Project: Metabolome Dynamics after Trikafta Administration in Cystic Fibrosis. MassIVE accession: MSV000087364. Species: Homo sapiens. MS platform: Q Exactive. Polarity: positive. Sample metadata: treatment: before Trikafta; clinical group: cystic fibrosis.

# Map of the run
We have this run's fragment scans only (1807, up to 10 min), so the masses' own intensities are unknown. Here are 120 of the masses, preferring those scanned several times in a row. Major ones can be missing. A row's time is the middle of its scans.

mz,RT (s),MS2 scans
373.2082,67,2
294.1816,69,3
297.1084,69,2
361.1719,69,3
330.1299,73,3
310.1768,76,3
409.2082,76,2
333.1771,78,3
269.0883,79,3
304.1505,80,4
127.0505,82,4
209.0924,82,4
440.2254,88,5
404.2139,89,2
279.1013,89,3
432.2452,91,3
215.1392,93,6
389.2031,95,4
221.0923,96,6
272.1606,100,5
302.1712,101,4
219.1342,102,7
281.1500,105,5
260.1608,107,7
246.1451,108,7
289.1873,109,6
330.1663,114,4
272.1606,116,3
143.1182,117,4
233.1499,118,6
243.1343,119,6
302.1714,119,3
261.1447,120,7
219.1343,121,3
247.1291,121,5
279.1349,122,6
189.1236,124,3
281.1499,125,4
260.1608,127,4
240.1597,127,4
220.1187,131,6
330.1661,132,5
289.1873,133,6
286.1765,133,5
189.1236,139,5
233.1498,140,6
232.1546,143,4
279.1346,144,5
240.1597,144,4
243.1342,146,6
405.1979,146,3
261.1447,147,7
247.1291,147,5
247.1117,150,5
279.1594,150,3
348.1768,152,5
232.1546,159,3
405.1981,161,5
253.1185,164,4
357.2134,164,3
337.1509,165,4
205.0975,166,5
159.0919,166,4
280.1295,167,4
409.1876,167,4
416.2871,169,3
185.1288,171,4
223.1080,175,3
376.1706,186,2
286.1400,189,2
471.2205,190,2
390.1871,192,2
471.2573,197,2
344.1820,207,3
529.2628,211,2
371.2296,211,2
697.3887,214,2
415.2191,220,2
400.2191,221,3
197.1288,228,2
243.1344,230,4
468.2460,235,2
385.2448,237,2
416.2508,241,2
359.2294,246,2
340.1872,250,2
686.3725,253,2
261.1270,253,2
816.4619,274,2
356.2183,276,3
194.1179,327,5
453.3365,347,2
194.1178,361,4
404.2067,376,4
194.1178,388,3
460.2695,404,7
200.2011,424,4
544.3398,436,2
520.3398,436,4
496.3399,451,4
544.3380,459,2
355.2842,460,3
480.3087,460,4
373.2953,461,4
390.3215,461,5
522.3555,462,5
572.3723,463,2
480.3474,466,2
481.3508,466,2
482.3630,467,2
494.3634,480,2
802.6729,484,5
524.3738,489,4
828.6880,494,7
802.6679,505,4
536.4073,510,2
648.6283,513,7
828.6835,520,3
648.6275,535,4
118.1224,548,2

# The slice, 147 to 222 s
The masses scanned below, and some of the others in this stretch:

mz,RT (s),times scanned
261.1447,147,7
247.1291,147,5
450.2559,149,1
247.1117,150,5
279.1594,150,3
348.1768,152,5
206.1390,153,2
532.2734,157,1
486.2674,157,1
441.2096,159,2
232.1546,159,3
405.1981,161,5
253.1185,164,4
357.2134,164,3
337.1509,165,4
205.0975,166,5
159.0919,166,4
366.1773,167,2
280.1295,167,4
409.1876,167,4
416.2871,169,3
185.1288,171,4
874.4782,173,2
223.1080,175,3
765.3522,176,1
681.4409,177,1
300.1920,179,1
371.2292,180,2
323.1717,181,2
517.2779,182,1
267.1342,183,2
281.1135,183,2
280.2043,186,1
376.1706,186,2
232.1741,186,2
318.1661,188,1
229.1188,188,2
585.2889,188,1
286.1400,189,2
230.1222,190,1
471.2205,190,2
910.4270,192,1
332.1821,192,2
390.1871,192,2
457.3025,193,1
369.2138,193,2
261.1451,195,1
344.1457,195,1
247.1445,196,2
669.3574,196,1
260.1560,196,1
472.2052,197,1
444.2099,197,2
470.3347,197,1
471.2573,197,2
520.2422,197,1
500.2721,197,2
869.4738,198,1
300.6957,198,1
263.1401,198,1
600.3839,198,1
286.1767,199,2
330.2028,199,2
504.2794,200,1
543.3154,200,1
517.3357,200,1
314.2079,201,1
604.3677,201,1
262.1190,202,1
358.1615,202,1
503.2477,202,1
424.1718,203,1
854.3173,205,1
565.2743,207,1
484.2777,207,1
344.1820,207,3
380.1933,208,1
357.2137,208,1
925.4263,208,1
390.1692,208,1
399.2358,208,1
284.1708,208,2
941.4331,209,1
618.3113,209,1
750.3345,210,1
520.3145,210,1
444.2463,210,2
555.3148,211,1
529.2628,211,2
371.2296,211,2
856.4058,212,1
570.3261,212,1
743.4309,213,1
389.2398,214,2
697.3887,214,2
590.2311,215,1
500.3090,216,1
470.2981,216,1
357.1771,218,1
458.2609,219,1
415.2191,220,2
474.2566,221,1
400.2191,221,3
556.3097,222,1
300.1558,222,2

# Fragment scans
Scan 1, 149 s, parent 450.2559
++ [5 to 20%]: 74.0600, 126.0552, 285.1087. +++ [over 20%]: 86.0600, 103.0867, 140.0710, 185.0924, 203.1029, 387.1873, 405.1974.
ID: Losses from the precursor: C2H7N to 405.1974. Small ions: 140.0710 C7H10NO2+, 126.0552 C6H8NO2+, 103.0867 C4H11N2O+, 86.0600 C4H8NO+, 74.0600 C3H8NO+. Formula candidates: C18H36N5O8+, score 0.13. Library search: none.

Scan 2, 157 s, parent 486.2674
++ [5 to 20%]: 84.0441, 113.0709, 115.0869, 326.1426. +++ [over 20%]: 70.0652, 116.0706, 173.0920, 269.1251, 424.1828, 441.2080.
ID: Tentative composition C20H36N7O7+. Another ion of the same compound would help confirm this.
Peak formulas, by exact mass: m/z 70.0652 C4H8N+; m/z 84.0441 C4H6NO+; m/z 113.0709 C5H9N2O+; m/z 115.0869 C5H11N2O+; m/z 116.0706 C5H10NO2+; m/z 173.0920 C7H13N2O3+; m/z 269.1251 C11H17N4O4+; m/z 326.1426 C8H20N7O7+; m/z 441.2080 C18H29N6O7+

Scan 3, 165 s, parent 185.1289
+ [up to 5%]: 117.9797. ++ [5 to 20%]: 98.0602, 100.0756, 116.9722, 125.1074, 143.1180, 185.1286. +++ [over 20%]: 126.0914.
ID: The ion is C9H17N2O2+. Class: Pyrrolidines. Possibly formed in the source.
Peak formulas, by exact mass: m/z 98.0602 C5H8NO+; m/z 100.0756 C5H10NO+; m/z 125.1074 C7H13N2+; m/z 126.0914 C7H12NO+; m/z 143.1180 C7H15N2O+; m/z 185.1286 C9H17N2O2+ precursor

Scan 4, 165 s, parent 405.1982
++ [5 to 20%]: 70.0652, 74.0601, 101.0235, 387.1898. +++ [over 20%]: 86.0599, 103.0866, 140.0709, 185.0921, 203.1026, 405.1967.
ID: The ion is C16H29N4O8+.
Peak formulas, by exact mass: m/z 70.0652 C4H8N+; m/z 74.0601 C3H8NO+; m/z 86.0599 C4H8NO+; m/z 101.0235 C4H5O3+; m/z 103.0866 C4H11N2O+; m/z 140.0709 C7H10NO2+; m/z 185.0921 C8H13N2O3+; m/z 203.1026 C8H15N2O4+; m/z 405.1967 C16H29N4O8+ precursor

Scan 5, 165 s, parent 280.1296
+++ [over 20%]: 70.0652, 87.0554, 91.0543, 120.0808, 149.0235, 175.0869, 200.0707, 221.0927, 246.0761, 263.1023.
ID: Tentative: asparaginyl-phenylalanine (C13H17N3O4, [M+H]+), NC(=O)CC(N)C(=O)NC(Cc1ccccc1)C(=O)O, or a close isomer. Class: Organic acids and derivatives / Carboxylic acids and derivatives.
Peak formulas, by exact mass: m/z 70.0652 C4H8N+; m/z 87.0554 C3H7N2O+; m/z 91.0543 C7H7+; m/z 120.0808 C8H10N+; m/z 149.0235 C8H5O3+; m/z 175.0869 C10H11N2O+; m/z 200.0707 C12H10NO2+; m/z 221.0927 C11H13N2O3+; m/z 263.1023 C13H15N2O4+

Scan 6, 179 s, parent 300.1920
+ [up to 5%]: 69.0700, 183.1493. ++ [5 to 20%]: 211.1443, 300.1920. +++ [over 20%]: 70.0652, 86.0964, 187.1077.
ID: Likely formula C14H25N3O4 ([M+H]+, ion C14H26N3O4+). Class: Carboxylic acids and derivatives.
Chance of each structure for C14H25N3O4 [M+H]+: 16% Ile-Pro-Ala, CCC(C)C(N)C(=O)N1CCCC1C(=O)NC(C)C(=O)O; 11% Leu-Pro-Ala, CC(C)CC(N)C(=O)N1CCCC1C(=O)NC(C)C(=O)O; 73% none of these
Peak formulas, by exact mass: m/z 70.0652 C4H8N+; m/z 86.0964 C5H12N+; m/z 183.1493 C10H19N2O+; m/z 187.1077 C8H15N2O3+; m/z 211.1443 C11H19N2O2+; m/z 300.1920 C14H26N3O4+ precursor

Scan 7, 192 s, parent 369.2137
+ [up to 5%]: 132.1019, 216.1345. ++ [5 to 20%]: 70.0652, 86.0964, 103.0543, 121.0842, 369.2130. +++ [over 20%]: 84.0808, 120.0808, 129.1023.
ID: Tentative composition C17H29N4O5+. Another ion of the same compound would help confirm this.
Peak formulas, by exact mass: m/z 70.0652 C4H8N+; m/z 84.0808 C5H10N+; m/z 86.0964 C5H12N+; m/z 103.0543 C8H7+; m/z 120.0808 C8H10N+; m/z 129.1023 C6H13N2O+; m/z 132.1019 C6H14NO2+; m/z 369.2130 C17H29N4O5+ precursor

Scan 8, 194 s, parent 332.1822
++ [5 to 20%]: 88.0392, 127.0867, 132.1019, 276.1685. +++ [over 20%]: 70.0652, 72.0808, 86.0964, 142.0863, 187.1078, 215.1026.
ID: [M+H]+ of C14H25N3O6; a weak lead is Asp-Val-Val, CC(C)C(NC(=O)C(NC(=O)C(N)CC(=O)O)C(C)C)C(=O)O or something close to it. Class: Polypeptides.
Peak formulas, by exact mass: m/z 70.0652 C4H8N+; m/z 72.0808 C4H10N+; m/z 86.0964 C5H12N+; m/z 88.0392 C3H6NO2+; m/z 127.0867 C6H11N2O+; m/z 132.1019 C6H14NO2+; m/z 142.0863 C7H12NO2+; m/z 187.1078 C8H15N2O3+; m/z 215.1026 C9H15N2O4+

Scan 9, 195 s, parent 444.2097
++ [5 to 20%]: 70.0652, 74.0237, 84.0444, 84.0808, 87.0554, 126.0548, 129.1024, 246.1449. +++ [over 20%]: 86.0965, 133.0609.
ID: Likely formula C18H29N5O8 ([M+H]+, ion C18H30N5O8+).
Chance of each structure for C18H29N5O8 [M+H]+: 16% CC(C)CC(NC(=O)C(CO)NC(=O)C1CCC(=O)N1)C(=O)NC(CC(N)=O)C(=O)O (in silico); 84% none of these
Peak formulas, by exact mass: m/z 70.0652 C4H8N+; m/z 74.0237 C2H4NO2+; m/z 84.0444 C4H6NO+; m/z 84.0808 C5H10N+; m/z 86.0965 C5H12N+; m/z 87.0554 C3H7N2O+; m/z 126.0548 C6H8NO2+; m/z 129.1024 C6H13N2O+; m/z 133.0609 C4H9N2O3+; m/z 246.1449 C10H20N3O4+

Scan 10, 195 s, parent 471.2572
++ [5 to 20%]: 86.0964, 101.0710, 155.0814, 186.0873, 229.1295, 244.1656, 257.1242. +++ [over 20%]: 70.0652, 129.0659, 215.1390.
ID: The ion is C20H35N6O7+. Class: Polypeptides.
Peak formulas, by exact mass: m/z 70.0652 C4H8N+; m/z 86.0964 C5H12N+; m/z 101.0710 C4H9N2O+; m/z 129.0659 C5H9N2O2+; m/z 155.0814 C7H11N2O2+; m/z 186.0873 C7H12N3O3+; m/z 215.1390 C10H19N2O3+; m/z 229.1295 C9H17N4O3+; m/z 244.1656 C11H22N3O3+; m/z 257.1242 C10H17N4O4+

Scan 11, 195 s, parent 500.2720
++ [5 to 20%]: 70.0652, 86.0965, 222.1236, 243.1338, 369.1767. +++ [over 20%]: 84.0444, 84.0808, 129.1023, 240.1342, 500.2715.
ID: The ion is C22H38N5O8+. Class: Polypeptides.
Peak formulas, by exact mass: m/z 70.0652 C4H8N+; m/z 84.0444 C4H6NO+; m/z 84.0808 C5H10N+; m/z 86.0965 C5H12N+; m/z 129.1023 C6H13N2O+; m/z 222.1236 C11H16N3O2+; m/z 240.1342 C11H18N3O3+; m/z 243.1338 C11H19N2O4+; m/z 369.1767 C16H25N4O6+; m/z 500.2715 C22H38N5O8+ precursor

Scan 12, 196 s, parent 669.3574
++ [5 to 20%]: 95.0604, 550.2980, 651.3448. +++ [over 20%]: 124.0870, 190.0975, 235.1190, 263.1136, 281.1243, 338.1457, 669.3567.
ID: Likely formula C29H48N8O10 ([M+H]+, ion C29H49N8O10+). Class: Polypeptides.
Peak formulas, by exact mass: m/z 95.0604 C5H7N2+; m/z 124.0870 C6H10N3+; m/z 190.0975 C10H12N3O+; m/z 235.1190 C11H15N4O2+; m/z 550.2980 C25H40N7O7+; m/z 651.3448 C29H47N8O9+; m/z 669.3567 C29H49N8O10+ precursor

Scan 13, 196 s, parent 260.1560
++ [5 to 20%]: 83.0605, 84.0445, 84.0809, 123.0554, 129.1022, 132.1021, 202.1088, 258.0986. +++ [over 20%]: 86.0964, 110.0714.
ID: Small ions: 110.0714 C5H8N3+, 83.0605 C4H7N2+. Often a marker: 110.0714 (histidine immonium); isomers are possible. Formula: undetermined. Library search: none.

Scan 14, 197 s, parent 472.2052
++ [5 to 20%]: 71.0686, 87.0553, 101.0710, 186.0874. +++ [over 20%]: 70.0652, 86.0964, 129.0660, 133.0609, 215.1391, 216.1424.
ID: Small ions: 129.0660 C5H9N2O2+, 101.0710 C4H9N2O+, 87.0553 C3H7N2O+, 86.0964 C5H12N+, 70.0652 C4H8N+. Often a marker: 86.0964 (leucine or isoleucine immonium), 70.0652 (proline immonium); isomers are possible. Formula: undetermined. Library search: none.

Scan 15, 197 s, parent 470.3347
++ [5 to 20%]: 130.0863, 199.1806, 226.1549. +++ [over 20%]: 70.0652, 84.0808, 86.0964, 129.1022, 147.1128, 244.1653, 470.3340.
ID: The ion is C23H44N5O5+. Class: Polypeptides.
Peak formulas, by exact mass: m/z 70.0652 C4H8N+; m/z 84.0808 C5H10N+; m/z 86.0964 C5H12N+; m/z 129.1022 C6H13N2O+; m/z 130.0863 C6H12NO2+; m/z 147.1128 C6H15N2O2+; m/z 199.1806 C11H23N2O+; m/z 226.1549 C11H20N3O2+; m/z 244.1653 C11H22N3O3+; m/z 470.3340 C23H44N5O5+ precursor

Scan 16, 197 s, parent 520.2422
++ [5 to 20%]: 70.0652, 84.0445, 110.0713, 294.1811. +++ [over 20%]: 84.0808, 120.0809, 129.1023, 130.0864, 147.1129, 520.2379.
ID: Tentative composition C24H34N5O8+.
Chance of each structure for C24H35N5O9 [M+H-H2O]+: 18% NCCCCC(NC(=O)C(Cc1ccccc1)NC(=O)C(CC(=O)O)NC(=O)C(N)CCC(=O)O)C(=O)O (in silico); 82% none of these
Peak formulas, by exact mass: m/z 70.0652 C4H8N+; m/z 84.0445 C4H6NO+; m/z 84.0808 C5H10N+; m/z 110.0713 C5H8N3+; m/z 120.0809 C8H10N+; m/z 129.1023 C6H13N2O+; m/z 130.0864 C6H12NO2+; m/z 147.1129 C6H15N2O2+; m/z 294.1811 C15H24N3O3+; m/z 520.2379 C24H34N5O8+ precursor

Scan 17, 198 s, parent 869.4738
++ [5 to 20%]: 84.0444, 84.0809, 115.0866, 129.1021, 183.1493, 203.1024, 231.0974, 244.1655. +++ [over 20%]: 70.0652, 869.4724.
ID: The ion is C38H65N10O13+. Class: Polypeptides.
Peak formulas, by exact mass: m/z 70.0652 C4H8N+; m/z 84.0444 C4H6NO+; m/z 84.0809 C5H10N+; m/z 115.0866 C5H11N2O+; m/z 129.1021 C6H13N2O+; m/z 183.1493 C10H19N2O+; m/z 203.1024 C8H15N2O4+; m/z 231.0974 C9H15N2O5+; m/z 244.1655 C11H22N3O3+; m/z 869.4724 C38H65N10O13+ precursor

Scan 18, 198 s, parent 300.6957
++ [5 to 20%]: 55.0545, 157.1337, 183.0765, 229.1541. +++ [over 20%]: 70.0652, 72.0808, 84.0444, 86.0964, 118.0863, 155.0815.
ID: Small ions: 86.0964 C5H12N+, 84.0444 C4H6NO+, 72.0808 C4H10N+, 70.0652 C4H8N+, 55.0545 C4H7+. Often a marker: 86.0964 (leucine or isoleucine immonium), 84.0444 (glutamate or glutamine fragment), 70.0652 (proline immonium); isomers are possible. Formula: undetermined. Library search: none.

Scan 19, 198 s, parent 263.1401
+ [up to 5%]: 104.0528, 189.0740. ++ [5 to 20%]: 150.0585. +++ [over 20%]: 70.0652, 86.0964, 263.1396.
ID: The ion is C14H19N2O3+. Possibly formed in the source.
Peak formulas, by exact mass: m/z 70.0652 C4H8N+; m/z 86.0964 C5H12N+; m/z 263.1396 C14H19N2O3+ precursor

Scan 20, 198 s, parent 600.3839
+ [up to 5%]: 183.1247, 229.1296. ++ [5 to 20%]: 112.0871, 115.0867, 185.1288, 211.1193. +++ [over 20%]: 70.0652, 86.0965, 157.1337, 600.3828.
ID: Likely formula C26H49N9O7 ([M+H]+, ion C26H50N9O7+). Class: Polypeptides.
Peak formulas, by exact mass: m/z 70.0652 C4H8N+; m/z 86.0965 C5H12N+; m/z 112.0871 C5H10N3+; m/z 115.0867 C5H11N2O+; m/z 157.1337 C8H17N2O+; m/z 183.1247 C8H15N4O+; m/z 185.1288 C9H17N2O2+; m/z 211.1193 C9H15N4O2+; m/z 229.1296 C9H17N4O3+; m/z 600.3828 C26H50N9O7+ precursor

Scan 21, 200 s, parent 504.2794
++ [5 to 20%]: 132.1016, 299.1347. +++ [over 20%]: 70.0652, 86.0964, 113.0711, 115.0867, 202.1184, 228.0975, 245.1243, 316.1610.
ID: Likely formula C20H37N7O8 ([M+H]+, ion C20H38N7O8+). Class: Carboxylic acids and derivatives.
Peak formulas, by exact mass: m/z 70.0652 C4H8N+; m/z 86.0964 C5H12N+; m/z 113.0711 C5H9N2O+; m/z 115.0867 C5H11N2O+; m/z 132.1016 C6H14NO2+; m/z 202.1184 C8H16N3O3+; m/z 228.0975 C9H14N3O4+; m/z 245.1243 C9H17N4O4+; m/z 299.1347 C12H19N4O5+; m/z 316.1610 C12H22N5O5+

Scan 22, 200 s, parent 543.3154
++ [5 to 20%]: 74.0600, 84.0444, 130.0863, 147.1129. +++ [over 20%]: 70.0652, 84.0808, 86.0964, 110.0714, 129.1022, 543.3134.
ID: Likely formula C24H42N6O8 ([M+H]+, ion C24H43N6O8+).
Chance of each structure for C24H42N6O8 [M+H]+: 11% CC(C)CC(NC(=O)C1CCC(=O)N1)C(=O)NC(C)C(=O)NC(C(=O)NC(CCCCN)C(=O)O)C(C)O (in silico); 89% none of these
Peak formulas, by exact mass: m/z 70.0652 C4H8N+; m/z 74.0600 C3H8NO+; m/z 84.0444 C4H6NO+; m/z 84.0808 C5H10N+; m/z 86.0964 C5H12N+; m/z 110.0714 C5H8N3+; m/z 129.1022 C6H13N2O+; m/z 130.0863 C6H12NO2+; m/z 147.1129 C6H15N2O2+; m/z 543.3134 C24H43N6O8+ precursor

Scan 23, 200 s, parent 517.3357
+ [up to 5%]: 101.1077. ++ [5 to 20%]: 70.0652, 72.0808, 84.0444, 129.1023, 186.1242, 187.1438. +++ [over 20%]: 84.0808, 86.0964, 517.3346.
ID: Tentative composition C23H45N6O7+.
Peak formulas, by exact mass: m/z 70.0652 C4H8N+; m/z 72.0808 C4H10N+; m/z 84.0444 C4H6NO+; m/z 84.0808 C5H10N+; m/z 86.0964 C5H12N+; m/z 101.1077 C5H13N2+; m/z 129.1023 C6H13N2O+; m/z 186.1242 C8H16N3O2+; m/z 187.1438 C9H19N2O2+; m/z 517.3346 C23H45N6O7+ precursor

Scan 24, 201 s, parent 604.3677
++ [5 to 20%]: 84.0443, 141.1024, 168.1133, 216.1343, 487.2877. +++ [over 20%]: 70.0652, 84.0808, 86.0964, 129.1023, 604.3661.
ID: Likely formula C26H49N7O9 ([M+H]+, ion C26H50N7O9+).
Peak formulas, by exact mass: m/z 70.0652 C4H8N+; m/z 84.0443 C4H6NO+; m/z 84.0808 C5H10N+; m/z 86.0964 C5H12N+; m/z 129.1023 C6H13N2O+; m/z 141.1024 C7H13N2O+; m/z 168.1133 C8H14N3O+; m/z 216.1343 C9H18N3O3+; m/z 487.2877 C21H39N6O7+; m/z 604.3661 C26H50N7O9+ precursor

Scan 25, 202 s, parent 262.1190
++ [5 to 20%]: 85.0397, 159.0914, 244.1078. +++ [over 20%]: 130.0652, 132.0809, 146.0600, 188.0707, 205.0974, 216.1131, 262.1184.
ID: [M+H]+ of C13H15N3O3; a weak lead is Glycyl-tryptophan, NCC(=O)NC(Cc1c[nH]c2ccccc12)C(=O)O or something close to it. Class: Carboxylic acids and derivatives.
Peak formulas, by exact mass: m/z 85.0397 C3H5N2O+; m/z 130.0652 C9H8N+; m/z 132.0809 C9H10N+; m/z 146.0600 C9H8NO+; m/z 159.0914 C10H11N2+; m/z 188.0707 C11H10NO2+; m/z 205.0974 C11H13N2O2+; m/z 216.1131 C12H14N3O+; m/z 244.1078 C13H14N3O2+; m/z 262.1184 C13H16N3O3+ precursor

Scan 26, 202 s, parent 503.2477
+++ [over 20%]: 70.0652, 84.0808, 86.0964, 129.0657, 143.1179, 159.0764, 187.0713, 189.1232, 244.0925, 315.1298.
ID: Likely formula C20H34N6O9 ([M+H]+, ion C20H35N6O9+).
Peak formulas, by exact mass: m/z 70.0652 C4H8N+; m/z 84.0808 C5H10N+; m/z 86.0964 C5H12N+; m/z 129.0657 C5H9N2O2+; m/z 143.1179 C7H15N2O+; m/z 159.0764 C6H11N2O3+; m/z 187.0713 C7H11N2O4+; m/z 189.1232 C8H17N2O3+; m/z 244.0925 C9H14N3O5+; m/z 315.1298 C12H19N4O6+

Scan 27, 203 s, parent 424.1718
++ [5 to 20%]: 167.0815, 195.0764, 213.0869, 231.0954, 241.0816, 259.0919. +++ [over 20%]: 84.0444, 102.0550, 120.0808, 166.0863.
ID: [M+H]+ of C19H25N3O8; a weak lead is Glu-Glu-Phe, NC(CCC(=O)O)C(=O)NC(CCC(=O)O)C(=O)NC(Cc1ccccc1)C(=O)O or something close to it. Class: Polypeptides.
Peak formulas, by exact mass: m/z 84.0444 C4H6NO+; m/z 102.0550 C4H8NO2+; m/z 120.0808 C8H10N+; m/z 166.0863 C9H12NO2+; m/z 167.0815 C8H11N2O2+; m/z 195.0764 C9H11N2O3+; m/z 213.0869 C9H13N2O4+; m/z 241.0816 C10H13N2O5+; m/z 259.0919 C10H15N2O6+

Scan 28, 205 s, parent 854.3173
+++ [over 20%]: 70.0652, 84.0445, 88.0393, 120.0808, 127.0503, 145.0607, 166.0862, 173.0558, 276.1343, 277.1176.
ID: Likely formula C34H47N9O17 ([M+H]+, ion C34H48N9O17+).
Peak formulas, by exact mass: m/z 70.0652 C4H8N+; m/z 84.0445 C4H6NO+; m/z 88.0393 C3H6NO2+; m/z 120.0808 C8H10N+; m/z 127.0503 C5H7N2O2+; m/z 145.0607 C5H9N2O3+; m/z 166.0862 C9H12NO2+; m/z 173.0558 C6H9N2O4+; m/z 276.1343 C14H18N3O3+; m/z 277.1176 C14H17N2O4+

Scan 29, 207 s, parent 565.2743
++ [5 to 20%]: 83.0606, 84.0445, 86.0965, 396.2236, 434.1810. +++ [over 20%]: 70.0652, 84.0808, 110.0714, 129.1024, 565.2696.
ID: Tentative composition C24H37N8O8+.
Peak formulas, by exact mass: m/z 70.0652 C4H8N+; m/z 83.0606 C4H7N2+; m/z 84.0445 C4H6NO+; m/z 84.0808 C5H10N+; m/z 86.0965 C5H12N+; m/z 110.0714 C5H8N3+; m/z 129.1024 C6H13N2O+; m/z 396.2236 C18H30N5O5+; m/z 565.2696 C24H37N8O8+ precursor

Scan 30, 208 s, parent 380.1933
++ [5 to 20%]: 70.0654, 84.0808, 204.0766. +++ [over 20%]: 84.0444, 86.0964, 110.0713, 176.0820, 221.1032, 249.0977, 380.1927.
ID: Likely formula C17H25N5O5 ([M+H]+, ion C17H26N5O5+).
Peak formulas, by exact mass: m/z 70.0654 C4H8N+; m/z 84.0444 C4H6NO+; m/z 84.0808 C5H10N+; m/z 86.0964 C5H12N+; m/z 110.0713 C5H8N3+; m/z 176.0820 C9H10N3O+; m/z 204.0766 C10H10N3O2+; m/z 221.1032 C10H13N4O2+; m/z 249.0977 C11H13N4O3+; m/z 380.1927 C17H26N5O5+ precursor

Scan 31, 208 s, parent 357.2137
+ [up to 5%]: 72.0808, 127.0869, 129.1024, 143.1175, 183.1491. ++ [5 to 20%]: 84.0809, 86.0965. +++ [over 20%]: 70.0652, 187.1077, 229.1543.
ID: [M+H]+ of C16H28N4O5; a weak lead is CCC(C)C(NC(=O)C1CCCN1C(=O)CNC(=O)C(C)N)C(=O)O or something close to it. Class: Polypeptides.
Chance of each structure for C16H28N4O5 [M+H]+: 24% CCC(C)C(NC(=O)C1CCCN1C(=O)CNC(=O)C(C)N)C(=O)O; 3% CC(C)CC(NC(=O)C1CCCN1C(=O)CNC(=O)C(C)N)C(=O)O (in silico); 73% none of these
Peak formulas, by exact mass: m/z 70.0652 C4H8N+; m/z 84.0809 C5H10N+; m/z 86.0965 C5H12N+; m/z 187.1077 C8H15N2O3+; m/z 229.1543 C11H21N2O3+

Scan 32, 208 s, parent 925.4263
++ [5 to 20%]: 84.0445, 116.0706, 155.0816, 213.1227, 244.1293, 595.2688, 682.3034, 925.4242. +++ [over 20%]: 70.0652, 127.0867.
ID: Small ions: 155.0816 C7H11N2O2+, 127.0867 C6H11N2O+, 116.0706 C5H10NO2+, 84.0445 C4H6NO+, 70.0652 C4H8N+. Often a marker: 70.0652 (proline immonium); isomers are possible. Formula: undetermined. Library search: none.

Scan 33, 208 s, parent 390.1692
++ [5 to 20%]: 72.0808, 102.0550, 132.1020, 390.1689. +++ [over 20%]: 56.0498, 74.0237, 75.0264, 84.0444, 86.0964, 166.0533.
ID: Likely formula C16H27N3O6S ([M+H]+, ion C16H28N3O6S+). Class: Polypeptides.
Chance of each structure for C16H27N3O6S [M+H]+: 11% CCC(C)C(NC(=O)C1CCC(=O)N1)C(=O)NC(CCS(C)=O)C(=O)O (in silico); 3% CC(C)CC(NC(=O)C1CCC(=O)N1)C(=O)NC(CCS(C)=O)C(=O)O (in silico); 86% none of these
Peak formulas, by exact mass: m/z 56.0498 C3H6N+; m/z 72.0808 C4H10N+; m/z 74.0237 C2H4NO2+; m/z 84.0444 C4H6NO+; m/z 86.0964 C5H12N+; m/z 102.0550 C4H8NO2+; m/z 132.1020 C6H14NO2+; m/z 166.0533 C5H12NO3S+; m/z 390.1689 C16H28N3O6S+ precursor

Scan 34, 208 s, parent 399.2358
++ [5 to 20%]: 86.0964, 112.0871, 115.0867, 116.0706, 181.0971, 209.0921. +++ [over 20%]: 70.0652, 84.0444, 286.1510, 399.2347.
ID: Probably not a sample metabolite as such: magnesium adduct ion, MgC18H35N2O6+.

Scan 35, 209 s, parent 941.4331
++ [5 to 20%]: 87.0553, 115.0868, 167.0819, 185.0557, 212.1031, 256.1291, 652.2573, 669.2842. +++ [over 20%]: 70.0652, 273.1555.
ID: Small ions: 115.0868 C5H11N2O+, 87.0553 C3H7N2O+, 70.0652 C4H8N+. Often a marker: 70.0652 (proline immonium); isomers are possible. Formula: undetermined. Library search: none.

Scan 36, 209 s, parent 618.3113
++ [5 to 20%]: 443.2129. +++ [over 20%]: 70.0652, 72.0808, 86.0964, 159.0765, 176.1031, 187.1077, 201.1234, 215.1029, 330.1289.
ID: Likely formula C25H43N7O11 ([M+H]+, ion C25H44N7O11+). Class: Carboxylic acids and derivatives.
Chance of each structure for C25H43N7O11 [M+H]+: 11% CCC(C)C(NC(=O)C(CC(=O)O)NC(=O)C(NC(=O)C(N)CC(=O)O)C(C)C)C(=O)NC(CCCNC(N)=O)C(=O)O (in silico); 89% none of these
Peak formulas, by exact mass: m/z 70.0652 C4H8N+; m/z 72.0808 C4H10N+; m/z 86.0964 C5H12N+; m/z 159.0765 C6H11N2O3+; m/z 176.1031 C6H14N3O3+; m/z 187.1077 C8H15N2O3+; m/z 201.1234 C9H17N2O3+; m/z 215.1029 C9H15N2O4+; m/z 443.2129 C19H31N4O8+

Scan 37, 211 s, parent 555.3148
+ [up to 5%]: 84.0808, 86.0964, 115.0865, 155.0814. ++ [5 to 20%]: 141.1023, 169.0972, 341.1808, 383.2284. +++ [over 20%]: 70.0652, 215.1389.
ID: Likely formula C25H42N6O8 ([M+H]+, ion C25H43N6O8+). Class: Polypeptides.
Peak formulas, by exact mass: m/z 70.0652 C4H8N+; m/z 86.0964 C5H12N+; m/z 141.1023 C7H13N2O+; m/z 169.0972 C8H13N2O2+; m/z 215.1389 C10H19N2O3+; m/z 341.1808 C15H25N4O5+; m/z 383.2284 C18H31N4O5+

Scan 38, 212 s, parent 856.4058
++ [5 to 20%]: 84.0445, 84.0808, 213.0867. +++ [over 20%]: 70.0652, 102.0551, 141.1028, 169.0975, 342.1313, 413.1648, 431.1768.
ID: Tentative composition C36H58N9O15+.
Chance of each structure for C36H57N9O15 [M+H]+: 12% CC(=O)NC(CO)C(=O)NC(CCC(=O)O)C(=O)NC(C(=O)NC(C)C(=O)N1CCCC1C(=O)NC(C)C(=O)NC(C)C(=O)N1CCCC1C(=O)NC(C)C(=O)O)C(C)O (in silico); 88% none of these
Peak formulas, by exact mass: m/z 70.0652 C4H8N+; m/z 84.0445 C4H6NO+; m/z 84.0808 C5H10N+; m/z 102.0551 C4H8NO2+; m/z 141.1028 C7H13N2O+; m/z 169.0975 C8H13N2O2+; m/z 213.0867 C9H13N2O4+

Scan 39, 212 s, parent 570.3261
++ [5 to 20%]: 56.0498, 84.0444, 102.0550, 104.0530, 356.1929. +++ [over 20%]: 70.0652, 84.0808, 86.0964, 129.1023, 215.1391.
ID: Tentative composition C29H48NO10+. This spectrum alone may not be enough to confirm it.
Peak formulas, by exact mass: m/z 356.1929 C14H30NO9+

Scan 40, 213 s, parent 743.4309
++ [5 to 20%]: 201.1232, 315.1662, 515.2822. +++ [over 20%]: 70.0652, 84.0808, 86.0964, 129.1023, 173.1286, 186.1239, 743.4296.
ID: Small ions: 173.1286 C8H17N2O2+, 129.1023 C6H13N2O+, 86.0964 C5H12N+, 84.0808 C5H10N+, 70.0652 C4H8N+. Often a marker: 86.0964 (leucine or isoleucine immonium), 84.0808 (lysine or pipecolate immonium), 70.0652 (proline immonium); isomers are possible. Formula: undetermined. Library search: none.

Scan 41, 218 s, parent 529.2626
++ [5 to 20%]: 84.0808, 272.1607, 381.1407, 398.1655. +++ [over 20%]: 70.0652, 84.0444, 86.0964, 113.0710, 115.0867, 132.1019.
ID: Tentative composition C22H37N6O9+.
Peak formulas, by exact mass: m/z 70.0652 C4H8N+; m/z 84.0444 C4H6NO+; m/z 84.0808 C5H10N+; m/z 86.0964 C5H12N+; m/z 113.0710 C5H9N2O+; m/z 115.0867 C5H11N2O+; m/z 132.1019 C6H14NO2+; m/z 272.1607 C12H22N3O4+; m/z 381.1407 C16H21N4O7+; m/z 398.1655 C16H24N5O7+

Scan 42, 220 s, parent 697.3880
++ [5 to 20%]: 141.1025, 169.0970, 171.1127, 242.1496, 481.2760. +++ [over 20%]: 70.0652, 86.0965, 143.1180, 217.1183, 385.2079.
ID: Small ions: 143.1180 C7H15N2O+, 141.1025 C7H13N2O+, 86.0965 C5H12N+, 70.0652 C4H8N+. Often a marker: 86.0965 (leucine or isoleucine immonium), 70.0652 (proline immonium); isomers are possible. Formula: undetermined. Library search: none.

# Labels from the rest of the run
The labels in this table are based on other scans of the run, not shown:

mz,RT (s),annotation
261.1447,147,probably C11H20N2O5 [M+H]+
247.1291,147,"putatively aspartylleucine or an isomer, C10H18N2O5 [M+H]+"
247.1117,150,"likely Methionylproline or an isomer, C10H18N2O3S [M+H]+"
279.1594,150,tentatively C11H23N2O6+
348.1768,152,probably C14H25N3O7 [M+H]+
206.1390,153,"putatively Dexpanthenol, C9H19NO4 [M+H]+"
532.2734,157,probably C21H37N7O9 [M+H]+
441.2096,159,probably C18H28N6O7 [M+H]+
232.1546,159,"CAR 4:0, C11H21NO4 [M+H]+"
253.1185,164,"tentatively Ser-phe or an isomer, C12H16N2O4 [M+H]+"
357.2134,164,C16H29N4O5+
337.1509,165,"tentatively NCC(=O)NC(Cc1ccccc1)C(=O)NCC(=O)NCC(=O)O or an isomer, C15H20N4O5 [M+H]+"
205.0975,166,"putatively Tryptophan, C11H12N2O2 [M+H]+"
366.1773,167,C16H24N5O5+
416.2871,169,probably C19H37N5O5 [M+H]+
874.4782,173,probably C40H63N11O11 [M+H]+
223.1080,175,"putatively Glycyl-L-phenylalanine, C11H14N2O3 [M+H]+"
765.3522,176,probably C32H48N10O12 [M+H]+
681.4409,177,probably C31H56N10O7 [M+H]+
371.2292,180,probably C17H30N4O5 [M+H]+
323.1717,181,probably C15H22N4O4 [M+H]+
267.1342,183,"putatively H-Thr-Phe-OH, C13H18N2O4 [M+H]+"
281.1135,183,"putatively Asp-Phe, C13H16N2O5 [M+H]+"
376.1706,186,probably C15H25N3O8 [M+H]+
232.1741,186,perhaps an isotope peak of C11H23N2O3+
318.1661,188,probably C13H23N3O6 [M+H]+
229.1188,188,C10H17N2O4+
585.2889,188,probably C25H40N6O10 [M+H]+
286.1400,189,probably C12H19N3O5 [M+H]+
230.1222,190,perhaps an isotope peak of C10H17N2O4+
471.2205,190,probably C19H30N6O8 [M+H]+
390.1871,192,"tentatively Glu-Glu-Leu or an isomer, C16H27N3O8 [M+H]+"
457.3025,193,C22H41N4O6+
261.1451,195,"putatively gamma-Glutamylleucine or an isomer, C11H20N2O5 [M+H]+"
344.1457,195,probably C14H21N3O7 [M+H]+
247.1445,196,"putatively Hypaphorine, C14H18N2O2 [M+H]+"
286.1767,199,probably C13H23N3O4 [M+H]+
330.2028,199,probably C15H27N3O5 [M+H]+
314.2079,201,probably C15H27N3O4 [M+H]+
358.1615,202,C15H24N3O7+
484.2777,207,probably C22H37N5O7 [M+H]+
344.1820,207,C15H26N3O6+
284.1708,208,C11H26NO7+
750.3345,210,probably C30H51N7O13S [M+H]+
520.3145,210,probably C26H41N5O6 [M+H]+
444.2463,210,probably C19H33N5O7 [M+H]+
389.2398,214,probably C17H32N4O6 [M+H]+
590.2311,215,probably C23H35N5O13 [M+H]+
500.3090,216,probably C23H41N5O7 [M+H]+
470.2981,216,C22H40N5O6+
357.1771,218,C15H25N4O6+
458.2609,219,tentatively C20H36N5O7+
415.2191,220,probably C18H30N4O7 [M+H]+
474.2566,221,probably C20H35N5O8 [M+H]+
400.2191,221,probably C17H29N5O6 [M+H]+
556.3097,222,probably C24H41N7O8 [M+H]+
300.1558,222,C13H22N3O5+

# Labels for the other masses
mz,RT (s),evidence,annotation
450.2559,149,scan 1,unlabelled
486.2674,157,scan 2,tentatively C20H36N7O7+
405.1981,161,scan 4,C16H29N4O8+
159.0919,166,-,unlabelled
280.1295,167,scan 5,"tentatively asparaginyl-phenylalanine or an isomer, C13H17N3O4 [M+H]+"
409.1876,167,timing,probably [2M+H]+ of the molecule that gives 205.0975 (putatively Tryptophan)
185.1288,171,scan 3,C9H17N2O2+
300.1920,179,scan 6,probably C14H25N3O4 [M+H]+
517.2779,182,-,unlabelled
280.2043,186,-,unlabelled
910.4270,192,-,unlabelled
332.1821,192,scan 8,"tentatively Asp-Val-Val or an isomer, C14H25N3O6 [M+H]+"
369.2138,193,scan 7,tentatively C17H29N4O5+
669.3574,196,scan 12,probably C29H48N8O10 [M+H]+
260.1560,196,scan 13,unlabelled
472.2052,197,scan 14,unlabelled
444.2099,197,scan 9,probably C18H29N5O8 [M+H]+
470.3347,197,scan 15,C23H44N5O5+
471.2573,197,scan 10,C20H35N6O7+
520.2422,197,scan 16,tentatively C24H34N5O8+
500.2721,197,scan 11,C22H38N5O8+
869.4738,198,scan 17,C38H65N10O13+
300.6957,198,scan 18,unlabelled
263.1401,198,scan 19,probably C14H19N2O3+
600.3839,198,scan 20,probably C26H49N9O7 [M+H]+
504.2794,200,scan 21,probably C20H37N7O8 [M+H]+
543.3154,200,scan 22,probably C24H42N6O8 [M+H]+
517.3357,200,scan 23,tentatively C23H45N6O7+
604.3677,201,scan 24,probably C26H49N7O9 [M+H]+
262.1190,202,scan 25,"tentatively Glycyl-tryptophan or an isomer, C13H15N3O3 [M+H]+"
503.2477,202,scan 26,probably C20H34N6O9 [M+H]+
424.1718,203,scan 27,"tentatively Glu-Glu-Phe or an isomer, C19H25N3O8 [M+H]+"
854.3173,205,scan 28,probably C34H47N9O17 [M+H]+
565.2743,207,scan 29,tentatively C24H37N8O8+
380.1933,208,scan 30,probably C17H25N5O5 [M+H]+
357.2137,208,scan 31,"tentatively CCC(C)C(NC(=O)C1CCCN1C(=O)CNC(=O)C(C)N)C(=O)O or an isomer, C16H28N4O5 [M+H]+"
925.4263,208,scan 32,unlabelled
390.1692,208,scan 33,probably C16H27N3O6S [M+H]+
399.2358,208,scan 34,probably a magnesium adduct ion
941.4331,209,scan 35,unlabelled
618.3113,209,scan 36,probably C25H43N7O11 [M+H]+
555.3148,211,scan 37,probably C25H42N6O8 [M+H]+
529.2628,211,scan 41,tentatively C22H37N6O9+
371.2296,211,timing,probably [M+H-H2O]+ of the molecule that gives 389.2398 (C17H32N4O6)
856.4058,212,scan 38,tentatively C36H58N9O15+
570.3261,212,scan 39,tentatively C29H48NO10+
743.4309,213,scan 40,unlabelled
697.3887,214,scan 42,unlabelled

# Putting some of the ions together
- At 166 s, 2 masses probably come from one molecule, putatively Tryptophan (C11H12N2O2): 205.0975 [M+H]+ and 409.1876 [2M+H]+.
- At 214 s, 2 masses probably come from one molecule, C17H32N4O6: 389.2398 [M+H]+ and 371.2296 [M+H-H2O]+.